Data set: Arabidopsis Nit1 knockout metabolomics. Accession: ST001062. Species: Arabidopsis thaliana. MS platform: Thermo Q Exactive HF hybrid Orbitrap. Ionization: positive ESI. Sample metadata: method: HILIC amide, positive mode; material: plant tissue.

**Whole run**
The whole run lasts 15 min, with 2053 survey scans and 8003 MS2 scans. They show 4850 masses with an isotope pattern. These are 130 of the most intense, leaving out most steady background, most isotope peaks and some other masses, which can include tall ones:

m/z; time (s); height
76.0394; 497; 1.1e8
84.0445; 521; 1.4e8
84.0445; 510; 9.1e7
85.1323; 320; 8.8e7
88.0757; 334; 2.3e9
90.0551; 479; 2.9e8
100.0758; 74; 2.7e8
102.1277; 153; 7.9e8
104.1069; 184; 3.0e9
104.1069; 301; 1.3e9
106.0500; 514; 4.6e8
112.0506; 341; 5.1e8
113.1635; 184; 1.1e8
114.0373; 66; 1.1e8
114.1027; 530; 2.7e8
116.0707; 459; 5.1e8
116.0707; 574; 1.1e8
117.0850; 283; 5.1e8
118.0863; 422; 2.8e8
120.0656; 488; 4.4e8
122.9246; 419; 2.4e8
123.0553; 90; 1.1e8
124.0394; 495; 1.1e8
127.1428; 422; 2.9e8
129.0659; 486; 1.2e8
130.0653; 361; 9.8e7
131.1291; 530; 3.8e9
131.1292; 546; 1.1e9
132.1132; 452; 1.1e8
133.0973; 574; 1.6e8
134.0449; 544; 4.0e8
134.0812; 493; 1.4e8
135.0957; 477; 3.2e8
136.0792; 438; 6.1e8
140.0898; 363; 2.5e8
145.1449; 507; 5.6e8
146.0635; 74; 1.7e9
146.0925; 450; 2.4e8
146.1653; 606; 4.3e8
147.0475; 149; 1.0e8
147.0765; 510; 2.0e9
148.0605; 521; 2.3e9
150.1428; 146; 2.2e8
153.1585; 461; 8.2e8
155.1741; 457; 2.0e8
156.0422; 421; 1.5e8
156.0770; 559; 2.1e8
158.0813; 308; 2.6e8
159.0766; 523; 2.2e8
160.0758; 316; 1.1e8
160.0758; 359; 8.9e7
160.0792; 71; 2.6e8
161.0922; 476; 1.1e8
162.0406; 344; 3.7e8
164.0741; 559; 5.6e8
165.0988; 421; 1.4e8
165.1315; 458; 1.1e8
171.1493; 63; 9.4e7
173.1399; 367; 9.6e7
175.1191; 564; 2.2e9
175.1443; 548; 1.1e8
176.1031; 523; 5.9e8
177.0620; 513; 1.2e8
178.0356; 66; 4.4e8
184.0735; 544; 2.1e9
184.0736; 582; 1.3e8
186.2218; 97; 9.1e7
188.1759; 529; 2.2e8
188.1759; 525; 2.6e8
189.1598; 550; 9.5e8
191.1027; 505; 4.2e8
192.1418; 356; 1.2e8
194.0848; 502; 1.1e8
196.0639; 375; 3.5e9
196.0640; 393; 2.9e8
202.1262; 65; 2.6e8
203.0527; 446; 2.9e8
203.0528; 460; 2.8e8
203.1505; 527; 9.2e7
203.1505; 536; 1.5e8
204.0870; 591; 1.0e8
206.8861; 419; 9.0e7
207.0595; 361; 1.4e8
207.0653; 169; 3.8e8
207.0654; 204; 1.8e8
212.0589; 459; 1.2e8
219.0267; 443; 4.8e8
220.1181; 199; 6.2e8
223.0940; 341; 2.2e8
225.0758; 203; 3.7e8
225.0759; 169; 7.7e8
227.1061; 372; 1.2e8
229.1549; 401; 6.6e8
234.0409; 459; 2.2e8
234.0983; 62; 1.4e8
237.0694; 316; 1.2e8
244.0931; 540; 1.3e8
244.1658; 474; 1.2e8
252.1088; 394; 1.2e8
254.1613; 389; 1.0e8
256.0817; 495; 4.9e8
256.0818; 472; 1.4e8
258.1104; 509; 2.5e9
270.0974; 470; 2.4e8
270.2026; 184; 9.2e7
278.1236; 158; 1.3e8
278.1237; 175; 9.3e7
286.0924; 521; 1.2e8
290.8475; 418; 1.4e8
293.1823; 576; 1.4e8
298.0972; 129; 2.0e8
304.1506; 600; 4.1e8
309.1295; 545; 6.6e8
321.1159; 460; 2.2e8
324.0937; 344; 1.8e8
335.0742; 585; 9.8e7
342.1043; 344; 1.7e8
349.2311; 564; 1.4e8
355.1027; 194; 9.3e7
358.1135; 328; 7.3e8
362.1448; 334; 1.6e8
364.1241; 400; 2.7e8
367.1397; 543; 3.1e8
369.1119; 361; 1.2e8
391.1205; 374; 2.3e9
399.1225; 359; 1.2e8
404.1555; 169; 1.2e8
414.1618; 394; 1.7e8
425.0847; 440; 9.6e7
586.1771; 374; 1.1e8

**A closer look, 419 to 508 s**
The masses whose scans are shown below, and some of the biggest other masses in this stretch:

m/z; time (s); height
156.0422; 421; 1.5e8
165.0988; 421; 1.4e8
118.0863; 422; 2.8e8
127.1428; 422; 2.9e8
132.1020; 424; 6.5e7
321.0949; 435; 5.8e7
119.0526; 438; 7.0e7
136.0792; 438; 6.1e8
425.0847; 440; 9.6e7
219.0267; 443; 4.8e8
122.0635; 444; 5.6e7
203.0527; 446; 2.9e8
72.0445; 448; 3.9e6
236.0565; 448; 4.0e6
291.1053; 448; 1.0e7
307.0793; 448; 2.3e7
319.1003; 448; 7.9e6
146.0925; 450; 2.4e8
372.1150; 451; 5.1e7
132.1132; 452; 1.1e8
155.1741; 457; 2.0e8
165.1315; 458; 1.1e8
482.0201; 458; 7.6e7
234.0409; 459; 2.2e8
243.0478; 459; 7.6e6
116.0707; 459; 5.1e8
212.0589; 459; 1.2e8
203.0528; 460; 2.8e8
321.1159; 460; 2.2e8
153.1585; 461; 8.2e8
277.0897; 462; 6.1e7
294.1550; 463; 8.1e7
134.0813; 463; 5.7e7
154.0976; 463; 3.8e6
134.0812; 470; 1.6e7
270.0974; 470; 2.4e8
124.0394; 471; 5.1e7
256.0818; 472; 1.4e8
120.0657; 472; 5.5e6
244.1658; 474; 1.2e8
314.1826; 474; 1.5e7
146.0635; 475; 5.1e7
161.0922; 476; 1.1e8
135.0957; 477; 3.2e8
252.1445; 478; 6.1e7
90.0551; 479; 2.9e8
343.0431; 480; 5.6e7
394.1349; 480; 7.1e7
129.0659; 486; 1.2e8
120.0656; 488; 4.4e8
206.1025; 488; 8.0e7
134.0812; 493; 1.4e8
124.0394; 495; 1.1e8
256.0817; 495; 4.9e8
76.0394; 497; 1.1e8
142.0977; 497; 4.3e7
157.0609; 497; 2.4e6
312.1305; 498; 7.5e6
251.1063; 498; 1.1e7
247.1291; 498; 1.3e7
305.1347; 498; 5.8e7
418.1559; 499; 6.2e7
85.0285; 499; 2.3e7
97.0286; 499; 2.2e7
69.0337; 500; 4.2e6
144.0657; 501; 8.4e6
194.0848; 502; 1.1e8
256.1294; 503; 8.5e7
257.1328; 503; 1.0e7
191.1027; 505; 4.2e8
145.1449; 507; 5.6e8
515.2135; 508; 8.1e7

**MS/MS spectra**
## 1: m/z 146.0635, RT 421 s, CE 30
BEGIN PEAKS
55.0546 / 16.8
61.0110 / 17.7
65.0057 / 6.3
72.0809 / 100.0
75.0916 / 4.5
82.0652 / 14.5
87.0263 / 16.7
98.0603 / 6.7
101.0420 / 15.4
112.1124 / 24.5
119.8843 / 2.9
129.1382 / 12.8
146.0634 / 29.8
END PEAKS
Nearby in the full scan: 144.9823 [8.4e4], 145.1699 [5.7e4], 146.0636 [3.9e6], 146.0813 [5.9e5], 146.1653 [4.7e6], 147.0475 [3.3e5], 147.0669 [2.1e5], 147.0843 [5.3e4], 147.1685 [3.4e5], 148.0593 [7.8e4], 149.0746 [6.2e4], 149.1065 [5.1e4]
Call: Tentatively 5-methylsulfinylpentyl nitrile, C[S+]([O-])CCCCC#N or a related isomer (C6H11NOS, [M+H]+). Class: Sulfoxides. The spectrum may be mixed.
Peak assignments:
- 55.0546 C4H7+ (C2H5NOS lost)
- 61.0110 C2H5S+ (C4H7NO lost)
- 65.0057 CH5OS+ (C5H7N lost)
- 72.0809 C4H10N+ (C2H2OS lost)
- 82.0652 C5H8N+ (CH4OS lost)
- 87.0263 C4H7S+ (C2H5NO lost)
- 98.0603 C5H8NO+ (CH4S lost)
- 101.0420 C5H9S+ (CH3NO lost)
- 146.0634 C6H12NOS+ (precursor)
Candidates for C6H11NOS [M+H]+, with the chance of each:
- 5-methylsulfinylpentyl nitrile, C[S+]([O-])CCCCC#N (39%)
- something else (61%)

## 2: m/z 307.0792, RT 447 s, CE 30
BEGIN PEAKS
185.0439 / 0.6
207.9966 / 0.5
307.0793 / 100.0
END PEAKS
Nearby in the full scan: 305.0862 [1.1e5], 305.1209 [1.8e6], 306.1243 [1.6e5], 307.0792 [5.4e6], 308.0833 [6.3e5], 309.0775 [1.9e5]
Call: Likely formula C10H20O8 ([M+K]+, ion C10H20KO8+). This ion alone may not settle the call.
Peak assignments:
- 185.0439 C8H9O5+
- 307.0793 C10H20KO8+ (precursor)

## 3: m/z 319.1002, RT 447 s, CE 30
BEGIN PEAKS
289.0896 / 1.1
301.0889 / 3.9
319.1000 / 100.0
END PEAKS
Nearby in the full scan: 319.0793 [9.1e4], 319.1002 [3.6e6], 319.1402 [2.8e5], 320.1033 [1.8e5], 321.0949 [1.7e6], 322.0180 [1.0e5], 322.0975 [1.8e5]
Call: Best ion formula, uncertain: C11H20NaO9+.
Peak assignments:
- 289.0896 C10H18NaO8+ (CH2O lost)
- 301.0889 C11H18NaO8+ (H2O lost)
- 319.1000 C11H20NaO9+ (precursor)

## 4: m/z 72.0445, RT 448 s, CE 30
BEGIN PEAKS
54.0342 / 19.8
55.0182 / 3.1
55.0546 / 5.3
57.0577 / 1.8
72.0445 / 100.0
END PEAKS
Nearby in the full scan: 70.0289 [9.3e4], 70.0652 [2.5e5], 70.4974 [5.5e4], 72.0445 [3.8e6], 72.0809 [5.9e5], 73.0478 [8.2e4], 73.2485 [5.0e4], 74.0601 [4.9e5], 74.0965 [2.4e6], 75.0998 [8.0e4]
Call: Likely formula C3H5NO ([M+H]+, ion C3H6NO+).
Peak assignments:
- 54.0342 C3H4N+ (H2O lost)
- 55.0182 C3H3O+ (NH3 lost)
- 72.0445 C3H6NO+ (precursor)
Candidates for C3H5NO [M+H]+, with the chance of each:
- 1-iminopropan-2-one, CC(=O)C=N (10%)
- 2-iminopropanal, CC(=N)C=O (7%)
- 3-hydroxypropanonitrile, N#CCCO (6%)
- 3-methyloxiran-2-imine, CC1OC1=N (5%)
- something else (72%)

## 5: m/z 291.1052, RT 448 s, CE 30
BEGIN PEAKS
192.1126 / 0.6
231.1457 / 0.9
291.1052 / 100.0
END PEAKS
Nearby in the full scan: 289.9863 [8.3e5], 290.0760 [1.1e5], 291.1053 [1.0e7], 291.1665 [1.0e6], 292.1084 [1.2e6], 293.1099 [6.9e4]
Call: Comes out with scan 2, and the two masses fit one molecule, C10H20O8, as [M+K]+ there and [M+Na]+ here. The ion is then C10H20NaO8+.

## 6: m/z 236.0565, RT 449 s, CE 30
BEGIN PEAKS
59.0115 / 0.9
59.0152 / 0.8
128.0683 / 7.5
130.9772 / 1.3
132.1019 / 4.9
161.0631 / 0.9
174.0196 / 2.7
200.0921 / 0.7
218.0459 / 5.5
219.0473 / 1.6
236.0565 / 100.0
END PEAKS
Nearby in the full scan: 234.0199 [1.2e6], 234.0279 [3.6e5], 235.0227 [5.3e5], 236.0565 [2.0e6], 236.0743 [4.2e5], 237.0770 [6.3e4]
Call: Tentatively O=S(=O)(O)CCN(CCO)CCO (C6H15NO5S, [M+Na]+). Class: Organic sulfonic acids and derivatives.
Peak assignments:
- 128.0683 C4H11NNaO2+
- 130.9772 C2H4NaO3S+
- 132.1019 C6H14NO2+
- 174.0196 C4H9NNaO3S+ (C2H6O2 lost)
- 218.0459 C6H13NNaO4S+ (H2O lost)
- 236.0565 C6H15NNaO5S+ (precursor)
Candidates for C6H15NO5S [M+Na]+, with the chance of each:
- O=S(=O)(O)CCN(CCO)CCO (64%)
- something else (36%)

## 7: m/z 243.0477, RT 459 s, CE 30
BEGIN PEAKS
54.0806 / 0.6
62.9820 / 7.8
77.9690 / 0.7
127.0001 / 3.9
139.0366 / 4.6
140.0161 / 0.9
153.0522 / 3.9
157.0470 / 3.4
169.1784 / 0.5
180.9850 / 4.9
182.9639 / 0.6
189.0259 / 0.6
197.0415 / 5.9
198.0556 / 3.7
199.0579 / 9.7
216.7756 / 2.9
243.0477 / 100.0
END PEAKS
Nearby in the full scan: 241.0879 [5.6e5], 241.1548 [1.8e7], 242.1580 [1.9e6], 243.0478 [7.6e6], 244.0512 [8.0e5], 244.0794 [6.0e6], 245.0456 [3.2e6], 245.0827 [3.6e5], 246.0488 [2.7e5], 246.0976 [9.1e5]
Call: Likely formula C8H12O7 ([M+Na]+, ion C8H12NaO7+).
Peak assignments:
- 127.0001 C3H4NaO4+
- 139.0366 C5H8NaO3+
- 153.0522 C6H10NaO3+ (C2H2O4 lost)
- 157.0470 C5H10NaO4+ (C3H2O3 lost)
- 197.0415 C7H10NaO5+ (CH2O2 lost)
- 199.0579 C7H12NaO5+ (CO2 lost)
- 243.0477 C8H12NaO7+ (precursor)

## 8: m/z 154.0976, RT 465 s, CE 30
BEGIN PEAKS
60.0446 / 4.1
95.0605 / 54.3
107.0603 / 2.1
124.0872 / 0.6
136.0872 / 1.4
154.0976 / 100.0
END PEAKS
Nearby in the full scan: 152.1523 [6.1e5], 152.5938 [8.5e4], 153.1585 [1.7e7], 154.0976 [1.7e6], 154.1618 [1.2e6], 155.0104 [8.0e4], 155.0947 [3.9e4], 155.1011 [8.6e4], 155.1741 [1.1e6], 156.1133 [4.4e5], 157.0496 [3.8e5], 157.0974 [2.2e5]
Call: Likely formula C7H11N3O ([M+H]+, ion C7H12N3O+).
Peak assignments:
- 60.0446 C2H6NO+ (C5H6N2 lost)
- 95.0605 C5H7N2+ (C2H5NO lost)
- 154.0976 C7H12N3O+ (precursor)
Candidates for C7H11N3O [M+H]+, with the chance of each:
- 4,5,6,7-tetrahydro-3H-imidazo[4,5-c]pyridin-6-ylmethanol, OCC1Cc2nc[nH]c2CN1 (38%)
- OCN1CCc2nc[nH]c2C1 (in silico) (7%)
- something else (55%)

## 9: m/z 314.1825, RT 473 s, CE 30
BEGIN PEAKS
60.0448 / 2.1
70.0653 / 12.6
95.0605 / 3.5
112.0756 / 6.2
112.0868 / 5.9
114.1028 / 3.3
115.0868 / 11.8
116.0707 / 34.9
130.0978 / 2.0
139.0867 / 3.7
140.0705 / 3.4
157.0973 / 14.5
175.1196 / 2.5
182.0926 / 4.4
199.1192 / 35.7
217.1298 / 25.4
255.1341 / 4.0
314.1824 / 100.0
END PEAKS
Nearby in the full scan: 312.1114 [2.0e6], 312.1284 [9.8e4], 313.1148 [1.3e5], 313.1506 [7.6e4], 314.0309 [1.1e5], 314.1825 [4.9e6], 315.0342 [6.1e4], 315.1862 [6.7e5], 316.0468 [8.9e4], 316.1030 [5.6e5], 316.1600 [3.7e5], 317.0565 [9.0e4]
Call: Likely formula C13H23N5O4 ([M+H]+, ion C13H24N5O4+). Class: Polypeptides.
Peak assignments:
- 60.0448 C2H6NO+
- 70.0653 C4H8N+
- 95.0605 C5H7N2+
- 112.0756 C6H10NO+
- 112.0868 C5H10N3+
- 114.1028 C5H12N3+
- 115.0868 C5H11N2O+
- 116.0707 C5H10NO2+
- 130.0978 C5H12N3O+
- 139.0867 C7H11N2O+
- 140.0705 C7H10NO2+
- 157.0973 C7H13N2O2+
- 175.1196 C6H15N4O2+
- 182.0926 C8H12N3O2+
- 199.1192 C8H15N4O2+
- 217.1298 C8H17N4O3+ (C5H7NO lost)
- 255.1341 C12H19N2O4+ (CH5N3 lost)
- 314.1824 C13H24N5O4+ (precursor)
Candidates for C13H23N5O4 [M+H]+, with the chance of each:
- CC(=O)NC(CCCNC(=N)N)C(=O)N1CCCC1C(=O)O (in silico) (21%)
- something else (79%)

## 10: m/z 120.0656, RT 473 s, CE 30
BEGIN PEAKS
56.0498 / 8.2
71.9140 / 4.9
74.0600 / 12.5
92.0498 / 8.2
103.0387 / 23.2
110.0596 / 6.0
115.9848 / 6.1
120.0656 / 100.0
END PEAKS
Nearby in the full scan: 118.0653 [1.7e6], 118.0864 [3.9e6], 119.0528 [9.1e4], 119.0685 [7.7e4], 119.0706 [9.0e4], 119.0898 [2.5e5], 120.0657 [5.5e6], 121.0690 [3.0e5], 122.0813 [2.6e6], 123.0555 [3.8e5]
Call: Likely formula C4H9NO3 ([M+H]+, ion C4H10NO3+).
Peak assignments:
- 56.0498 C3H6N+ (CH2O2 + H2O lost)
- 74.0600 C3H8NO+ (CH2O2 lost)
- 103.0387 C4H7O3+ (NH3 lost)
- 120.0656 C4H10NO3+ (precursor)
Candidates for C4H9NO3 [M+H]+, with the chance of each:
- Aminoethoxyacetic acid, NCCOCC(=O)O (15%)
- something else (85%)

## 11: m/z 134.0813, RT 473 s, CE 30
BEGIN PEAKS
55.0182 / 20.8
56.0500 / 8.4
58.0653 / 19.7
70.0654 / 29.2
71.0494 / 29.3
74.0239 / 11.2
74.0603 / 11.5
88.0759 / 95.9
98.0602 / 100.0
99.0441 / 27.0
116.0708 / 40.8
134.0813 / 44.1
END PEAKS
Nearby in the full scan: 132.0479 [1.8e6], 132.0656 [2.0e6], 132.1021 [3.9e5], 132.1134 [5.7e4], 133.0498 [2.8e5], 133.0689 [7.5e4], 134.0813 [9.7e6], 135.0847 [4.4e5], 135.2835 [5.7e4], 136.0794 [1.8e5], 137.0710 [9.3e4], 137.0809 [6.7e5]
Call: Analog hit: threonine | CC(O)C(N)C(=O)O | [M+H]+ | delta +14.0157 | +CH2. Ion C5H12NO3+, neutral C5H11NO3. Suggests one more CH2 (methylated form or homolog). The link is tentative.
Peak assignments:
- 56.0500 C3H6N+ (C2H6O3 lost)
- 58.0653 C3H8N+ (C2H4O3 lost)
- 70.0654 C4H8N+ (CH2O2 + H2O lost)
- 71.0494 C4H7O+ (CH5NO2 lost)
- 74.0239 C2H4NO2+ (C3H8O lost)
- 74.0603 C3H8NO+ (C2H4O2 lost)
- 88.0759 C4H10NO+ (CH2O2 lost)
- 98.0602 C5H8NO+ (2 H2O lost)
- 99.0441 C5H7O2+ (H2O + NH3 lost)
- 116.0708 C5H10NO2+ (H2O lost)
- 134.0813 C5H12NO3+ (precursor)

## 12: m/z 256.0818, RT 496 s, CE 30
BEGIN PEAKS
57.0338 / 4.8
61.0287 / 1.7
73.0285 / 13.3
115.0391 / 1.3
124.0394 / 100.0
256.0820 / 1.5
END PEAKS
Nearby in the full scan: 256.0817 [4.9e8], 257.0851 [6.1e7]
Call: Likely ribosylnicotinic acid, O=C([O-])c1ccc[n+](C2OC(CO)C(O)C2O)c1 (C11H14NO6, [M]+). Class: Organooxygen compounds.
Peak assignments:
- 57.0338 C3H5O+
- 73.0285 C3H5O2+
- 124.0394 C6H6NO2+ (*[n+]1cccc(C(=O)[O-])c1)
- 256.0820 C11H14NO6+ (precursor)
Candidates for C11H13NO6 [M]+, with the chance of each:
- ribosylnicotinic acid, O=C([O-])c1ccc[n+](C2OC(CO)C(O)C2O)c1 (82%)
- something else (18%)

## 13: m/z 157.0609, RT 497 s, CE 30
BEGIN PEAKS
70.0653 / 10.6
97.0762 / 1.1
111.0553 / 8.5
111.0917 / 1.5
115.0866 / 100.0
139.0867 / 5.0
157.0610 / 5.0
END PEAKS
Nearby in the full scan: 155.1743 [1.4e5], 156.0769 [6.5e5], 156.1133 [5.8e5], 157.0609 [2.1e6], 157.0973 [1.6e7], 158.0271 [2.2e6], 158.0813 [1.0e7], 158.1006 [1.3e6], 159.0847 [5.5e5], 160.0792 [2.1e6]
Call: Ion formula C6H9N2O3+; adduct and structure open. Much of the strong signal is not assigned to this ion. The spectrum may be mixed.

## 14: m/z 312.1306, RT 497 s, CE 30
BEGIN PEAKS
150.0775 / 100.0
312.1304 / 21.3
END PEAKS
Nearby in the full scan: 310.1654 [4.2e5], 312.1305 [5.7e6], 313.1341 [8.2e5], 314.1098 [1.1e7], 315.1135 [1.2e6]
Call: Likely formula C12H17N5O5 ([M+H]+, ion C12H18N5O5+). A better scan would help confirm this.
Peak assignments:
- 150.0775 C6H8N5+
- 312.1304 C12H18N5O5+ (precursor)
Candidates for C12H17N5O5 [M+H]+, with the chance of each:
- CNc1ncnc2c1ncn2C1OC(CO)C(O)C(O)C1O (13%)
- Cn1cnc2c(ncn2C2OC(CO)C(O)C(O)C2O)c1=N (3%)
- something else (84%)

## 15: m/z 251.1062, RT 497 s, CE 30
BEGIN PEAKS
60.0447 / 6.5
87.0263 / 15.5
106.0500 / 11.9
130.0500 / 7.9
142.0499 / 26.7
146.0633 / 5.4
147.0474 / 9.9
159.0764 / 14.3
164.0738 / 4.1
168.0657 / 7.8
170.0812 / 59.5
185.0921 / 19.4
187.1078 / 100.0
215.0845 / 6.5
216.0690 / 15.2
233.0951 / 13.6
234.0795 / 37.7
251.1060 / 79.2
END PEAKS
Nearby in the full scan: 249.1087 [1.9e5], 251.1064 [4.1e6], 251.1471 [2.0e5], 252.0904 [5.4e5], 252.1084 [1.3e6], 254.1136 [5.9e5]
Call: Neutral losses: NH3 to 234.0795, H2O to 233.0951, H2O + NH3 to 216.0690. Small ions: 159.0764 C6H11N2O3+, 130.0500 C5H8NO3+, 106.0500 C3H8NO3+, 60.0447 C2H6NO+.

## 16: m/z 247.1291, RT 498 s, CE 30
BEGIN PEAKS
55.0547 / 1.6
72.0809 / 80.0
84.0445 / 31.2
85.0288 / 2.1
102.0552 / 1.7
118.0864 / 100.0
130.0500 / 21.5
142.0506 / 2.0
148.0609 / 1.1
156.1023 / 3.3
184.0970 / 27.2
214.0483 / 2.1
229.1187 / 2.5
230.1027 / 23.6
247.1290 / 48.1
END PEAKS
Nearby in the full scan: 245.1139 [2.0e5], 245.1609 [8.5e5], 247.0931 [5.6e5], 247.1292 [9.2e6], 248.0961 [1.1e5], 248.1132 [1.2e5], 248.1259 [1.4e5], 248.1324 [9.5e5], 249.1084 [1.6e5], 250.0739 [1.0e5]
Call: Likely gamma-glutamylvaline, CC(C)C(NC(=O)CCC(N)C(=O)O)C(=O)O (C10H18N2O5, [M+H]+). Class: Carboxylic acids and derivatives.
Peak assignments:
- 72.0809 C4H10N+ valine immonium
- 84.0445 C4H6NO+
- 118.0864 C5H12NO2+ (*NC(C(=O)O)C(C)C)
- 130.0500 C5H8NO3+ (*C(=O)CCC(N)C(=O)O)
- 184.0970 C9H14NO3+ (CH5NO2 lost)
- 230.1027 C10H16NO5+ (NH3 lost)
- 247.1290 C10H19N2O5+ (precursor)
Candidates for C10H18N2O5 [M+H]+, with the chance of each:
- gamma-glutamylvaline, CC(C)C(NC(=O)CCC(N)C(=O)O)C(=O)O (71%)
- 2-amino-5-[[(1S)-1-carboxybutyl]amino]-5-oxopentanoic acid, CCCC(NC(=O)CCC(N)C(=O)O)C(=O)O (4%)
- something else (25%)

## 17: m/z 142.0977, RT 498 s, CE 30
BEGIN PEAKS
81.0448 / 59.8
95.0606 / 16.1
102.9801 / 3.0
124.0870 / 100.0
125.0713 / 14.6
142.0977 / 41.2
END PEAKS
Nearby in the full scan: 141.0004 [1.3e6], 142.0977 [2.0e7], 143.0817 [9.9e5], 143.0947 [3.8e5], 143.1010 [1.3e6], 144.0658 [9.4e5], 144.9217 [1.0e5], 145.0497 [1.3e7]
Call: Likely Histidinol, NC(CO)Cc1c[nH]cn1 (C6H11N3O, [M+H]+). Class: Organonitrogen compounds.
Peak assignments:
- 81.0448 C4H5N2+ (*Cc1c[nH]cn1)
- 95.0606 C5H7N2+ (CH5NO lost)
- 124.0870 C6H10N3+ (H2O lost)
- 125.0713 C6H9N2O+ (NH3 lost)
- 142.0977 C6H12N3O+ (precursor)
Candidates for C6H11N3O [M+H]+, with the chance of each:
- Histidinol, NC(CO)Cc1c[nH]cn1 (86%)
- something else (14%)

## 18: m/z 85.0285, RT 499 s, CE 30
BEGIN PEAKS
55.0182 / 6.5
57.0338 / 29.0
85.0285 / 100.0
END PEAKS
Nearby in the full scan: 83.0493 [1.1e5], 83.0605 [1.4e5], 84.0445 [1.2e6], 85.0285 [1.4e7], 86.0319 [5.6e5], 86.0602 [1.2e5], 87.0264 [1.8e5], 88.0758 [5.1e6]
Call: Likely formula C4H4O2 ([M+H]+, ion C4H5O2+).
Peak assignments:
- 55.0182 C3H3O+ (CH2O lost)
- 57.0338 C3H5O+ (CO lost)
- 85.0285 C4H5O2+ (precursor)
Candidates for C4H6O3 [M+H-H2O]+, with the chance of each:
- T-HCA, O=C(O)C=CCO (11%)
- something else (89%)

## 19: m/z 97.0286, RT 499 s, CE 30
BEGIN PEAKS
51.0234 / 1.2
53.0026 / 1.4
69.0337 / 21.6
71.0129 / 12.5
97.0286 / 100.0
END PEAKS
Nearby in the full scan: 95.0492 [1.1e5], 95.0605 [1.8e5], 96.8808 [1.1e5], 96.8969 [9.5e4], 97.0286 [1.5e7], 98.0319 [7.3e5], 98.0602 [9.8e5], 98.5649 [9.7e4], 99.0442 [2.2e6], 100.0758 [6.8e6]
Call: Likely formula C5H4O2 ([M+H]+, ion C5H5O2+).
Peak assignments:
- 51.0234 C4H3+ (CH2O2 lost)
- 53.0026 C3HO+ (C2H4O lost)
- 69.0337 C4H5O+ (CO lost)
- 71.0129 C3H3O2+ (C2H2 lost)
- 97.0286 C5H5O2+ (precursor)
Candidates for C5H4O2 [M+H]+, with the chance of each:
- 4-Pyrone, O=c1ccocc1 (7%)
- 2,5-dioxabicyclo[4.1.0]hepta-1(6),3-diene, C1=COC2=C(C2)O1 (5%)
- something else (88%)

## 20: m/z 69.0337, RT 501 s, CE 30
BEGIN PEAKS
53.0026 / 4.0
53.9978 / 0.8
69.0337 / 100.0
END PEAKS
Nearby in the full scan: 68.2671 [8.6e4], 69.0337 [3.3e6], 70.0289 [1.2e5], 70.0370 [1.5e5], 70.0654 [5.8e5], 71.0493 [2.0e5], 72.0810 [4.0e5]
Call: Comes out with scan 19, whose fragments include this mass, so it may be a piece formed before the scan. Going by this scan only: Ion formula C4H5O+; adduct and structure open. May be an in-source fragment.
Peak assignments:
- 53.0026 C3HO+ (CH4 lost)
- 69.0337 C4H5O+ (precursor)

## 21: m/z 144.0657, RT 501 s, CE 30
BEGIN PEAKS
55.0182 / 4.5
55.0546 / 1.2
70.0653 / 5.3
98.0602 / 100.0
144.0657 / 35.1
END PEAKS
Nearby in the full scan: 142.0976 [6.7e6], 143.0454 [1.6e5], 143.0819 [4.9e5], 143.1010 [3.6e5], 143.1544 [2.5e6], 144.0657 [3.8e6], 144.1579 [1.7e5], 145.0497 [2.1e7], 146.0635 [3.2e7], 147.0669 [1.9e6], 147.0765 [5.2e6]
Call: Ion formula C6H10NO3+; adduct and structure open.
Peak assignments:
- 55.0182 C3H3O+ (C3H7NO2 lost)
- 70.0653 C4H8N+ (C2H2O3 lost)
- 98.0602 C5H8NO+ (CH2O2 lost)
- 144.0657 C6H10NO3+ (precursor)

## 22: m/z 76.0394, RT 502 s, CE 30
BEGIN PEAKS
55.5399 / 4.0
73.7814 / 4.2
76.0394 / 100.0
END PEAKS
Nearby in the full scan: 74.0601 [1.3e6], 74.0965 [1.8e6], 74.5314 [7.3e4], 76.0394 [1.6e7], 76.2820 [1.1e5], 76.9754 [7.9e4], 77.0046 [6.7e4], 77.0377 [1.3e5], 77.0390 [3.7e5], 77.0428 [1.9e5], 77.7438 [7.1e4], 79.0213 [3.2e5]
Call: Best ion formula, uncertain: C2H6NO2+. A better scan would help confirm this.

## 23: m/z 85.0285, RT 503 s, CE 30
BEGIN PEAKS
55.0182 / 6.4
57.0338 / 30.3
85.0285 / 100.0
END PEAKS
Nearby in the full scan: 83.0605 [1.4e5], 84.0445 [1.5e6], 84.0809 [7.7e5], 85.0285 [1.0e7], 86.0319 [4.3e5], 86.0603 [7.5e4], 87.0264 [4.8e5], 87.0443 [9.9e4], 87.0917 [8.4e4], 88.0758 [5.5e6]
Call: Likely formula C4H4O2 ([M+H]+, ion C4H5O2+).
Peak assignments:
- 55.0182 C3H3O+ (CH2O lost)
- 57.0338 C3H5O+ (CO lost)
- 85.0285 C4H5O2+ (precursor)
Candidates for C4H6O3 [M+H-H2O]+, with the chance of each:
- T-HCA, O=C(O)C=CCO (11%)
- something else (89%)

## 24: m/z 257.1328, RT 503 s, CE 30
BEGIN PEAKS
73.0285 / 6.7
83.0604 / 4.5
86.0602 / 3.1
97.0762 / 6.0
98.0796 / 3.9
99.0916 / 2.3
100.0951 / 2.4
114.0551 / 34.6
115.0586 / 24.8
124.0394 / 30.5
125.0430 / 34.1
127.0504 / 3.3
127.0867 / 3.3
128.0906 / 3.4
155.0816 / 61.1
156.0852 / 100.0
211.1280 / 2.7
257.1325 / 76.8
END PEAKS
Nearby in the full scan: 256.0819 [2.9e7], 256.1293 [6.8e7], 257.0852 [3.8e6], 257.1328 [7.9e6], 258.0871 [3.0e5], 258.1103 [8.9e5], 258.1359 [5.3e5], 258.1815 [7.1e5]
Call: Ion formula C11H18N3O4+; adduct and structure open. Class: Carboxylic acids and derivatives. The selected precursor is its M+1 isotope peak.

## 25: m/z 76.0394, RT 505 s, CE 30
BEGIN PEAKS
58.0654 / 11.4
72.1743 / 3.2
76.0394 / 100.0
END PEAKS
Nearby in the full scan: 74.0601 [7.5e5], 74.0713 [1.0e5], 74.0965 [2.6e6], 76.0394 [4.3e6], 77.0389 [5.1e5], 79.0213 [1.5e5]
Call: Best ion formula, uncertain: C2H6NO2+. A better scan would help confirm this.

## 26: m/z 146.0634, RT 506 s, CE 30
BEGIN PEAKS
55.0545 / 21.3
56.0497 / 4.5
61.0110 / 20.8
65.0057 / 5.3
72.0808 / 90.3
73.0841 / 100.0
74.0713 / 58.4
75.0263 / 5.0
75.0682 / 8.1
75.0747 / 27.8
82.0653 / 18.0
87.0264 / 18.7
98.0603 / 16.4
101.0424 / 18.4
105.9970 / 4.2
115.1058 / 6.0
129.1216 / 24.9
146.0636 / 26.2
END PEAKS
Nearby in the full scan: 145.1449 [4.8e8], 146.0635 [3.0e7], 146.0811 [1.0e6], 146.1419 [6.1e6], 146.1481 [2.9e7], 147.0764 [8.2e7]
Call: Ion formula C6H12NOS+; adduct and structure open. The spectrum may be mixed.

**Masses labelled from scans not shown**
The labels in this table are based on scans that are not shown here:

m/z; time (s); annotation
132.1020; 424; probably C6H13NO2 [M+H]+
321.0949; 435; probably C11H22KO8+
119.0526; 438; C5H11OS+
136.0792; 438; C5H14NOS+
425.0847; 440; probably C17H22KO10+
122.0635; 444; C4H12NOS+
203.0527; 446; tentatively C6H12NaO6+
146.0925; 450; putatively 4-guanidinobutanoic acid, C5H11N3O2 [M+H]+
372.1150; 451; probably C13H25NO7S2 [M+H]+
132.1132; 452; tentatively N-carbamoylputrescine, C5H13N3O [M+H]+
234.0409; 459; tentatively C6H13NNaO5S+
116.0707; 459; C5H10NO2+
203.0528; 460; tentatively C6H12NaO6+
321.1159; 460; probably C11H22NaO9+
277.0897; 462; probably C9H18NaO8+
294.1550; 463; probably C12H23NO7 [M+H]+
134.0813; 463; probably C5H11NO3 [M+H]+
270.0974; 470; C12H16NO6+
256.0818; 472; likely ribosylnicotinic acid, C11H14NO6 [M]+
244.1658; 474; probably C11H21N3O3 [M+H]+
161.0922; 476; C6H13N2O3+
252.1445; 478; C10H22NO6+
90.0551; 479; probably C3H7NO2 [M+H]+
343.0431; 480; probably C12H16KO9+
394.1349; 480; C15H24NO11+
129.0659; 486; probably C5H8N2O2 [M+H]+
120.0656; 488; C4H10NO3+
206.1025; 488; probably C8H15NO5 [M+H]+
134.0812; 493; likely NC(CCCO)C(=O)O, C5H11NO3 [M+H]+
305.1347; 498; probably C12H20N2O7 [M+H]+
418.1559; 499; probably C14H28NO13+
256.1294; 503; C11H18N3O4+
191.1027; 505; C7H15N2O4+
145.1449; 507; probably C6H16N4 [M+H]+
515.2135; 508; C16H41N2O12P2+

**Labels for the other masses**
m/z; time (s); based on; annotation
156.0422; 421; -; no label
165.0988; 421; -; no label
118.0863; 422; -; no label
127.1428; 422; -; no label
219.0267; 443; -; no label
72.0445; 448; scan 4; probably C3H5NO [M+H]+
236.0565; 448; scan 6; tentatively O=S(=O)(O)CCN(CCO)CCO, C6H15NO5S [M+Na]+
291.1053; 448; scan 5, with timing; probably [M+Na]+ of the molecule that gives 307.0793 (C10H20O8)
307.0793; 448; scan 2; probably C10H20O8 [M+K]+
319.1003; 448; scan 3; tentatively C11H20NaO9+
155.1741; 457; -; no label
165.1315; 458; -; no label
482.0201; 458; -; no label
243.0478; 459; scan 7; probably C8H12O7 [M+Na]+
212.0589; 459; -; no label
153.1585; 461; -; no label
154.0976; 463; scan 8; probably C7H11N3O [M+H]+
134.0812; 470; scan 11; probably C5H11NO3 [M+H]+
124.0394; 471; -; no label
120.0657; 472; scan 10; probably C4H9NO3 [M+H]+
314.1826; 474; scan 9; probably C13H23N5O4 [M+H]+
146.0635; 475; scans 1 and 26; tentatively 5-methylsulfinylpentyl nitrile or an isomer, C6H11NOS [M+H]+ (the spectrum may be mixed)
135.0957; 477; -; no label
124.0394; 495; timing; probably an in-source fragment of the molecule that gives 256.0817 (likely ribosylnicotinic acid)
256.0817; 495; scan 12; likely ribosylnicotinic acid, C11H14NO6 [M]+
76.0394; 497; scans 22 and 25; tentatively C2H6NO2+
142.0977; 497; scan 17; likely Histidinol, C6H11N3O [M+H]+
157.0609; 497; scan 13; probably C6H9N2O3+ (the spectrum may be mixed)
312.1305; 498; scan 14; probably C12H17N5O5 [M+H]+
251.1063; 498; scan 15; no label
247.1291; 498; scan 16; likely gamma-glutamylvaline, C10H18N2O5 [M+H]+
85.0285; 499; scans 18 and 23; probably C4H4O2 [M+H]+
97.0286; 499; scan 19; probably C5H4O2 [M+H]+
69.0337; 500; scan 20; probably C4H5O+
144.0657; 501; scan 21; C6H10NO3+
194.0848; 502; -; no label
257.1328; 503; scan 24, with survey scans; probably an isotope peak of 256.1294

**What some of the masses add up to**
- At 448 s, 2 masses probably come from one molecule, C10H20O8: 307.0793 [M+K]+ and 291.1053 [M+Na]+.
- At 495 s, 2 masses probably come from one molecule, likely ribosylnicotinic acid (C11H14NO6): 256.0817 [M]+ and 124.0394 fragment.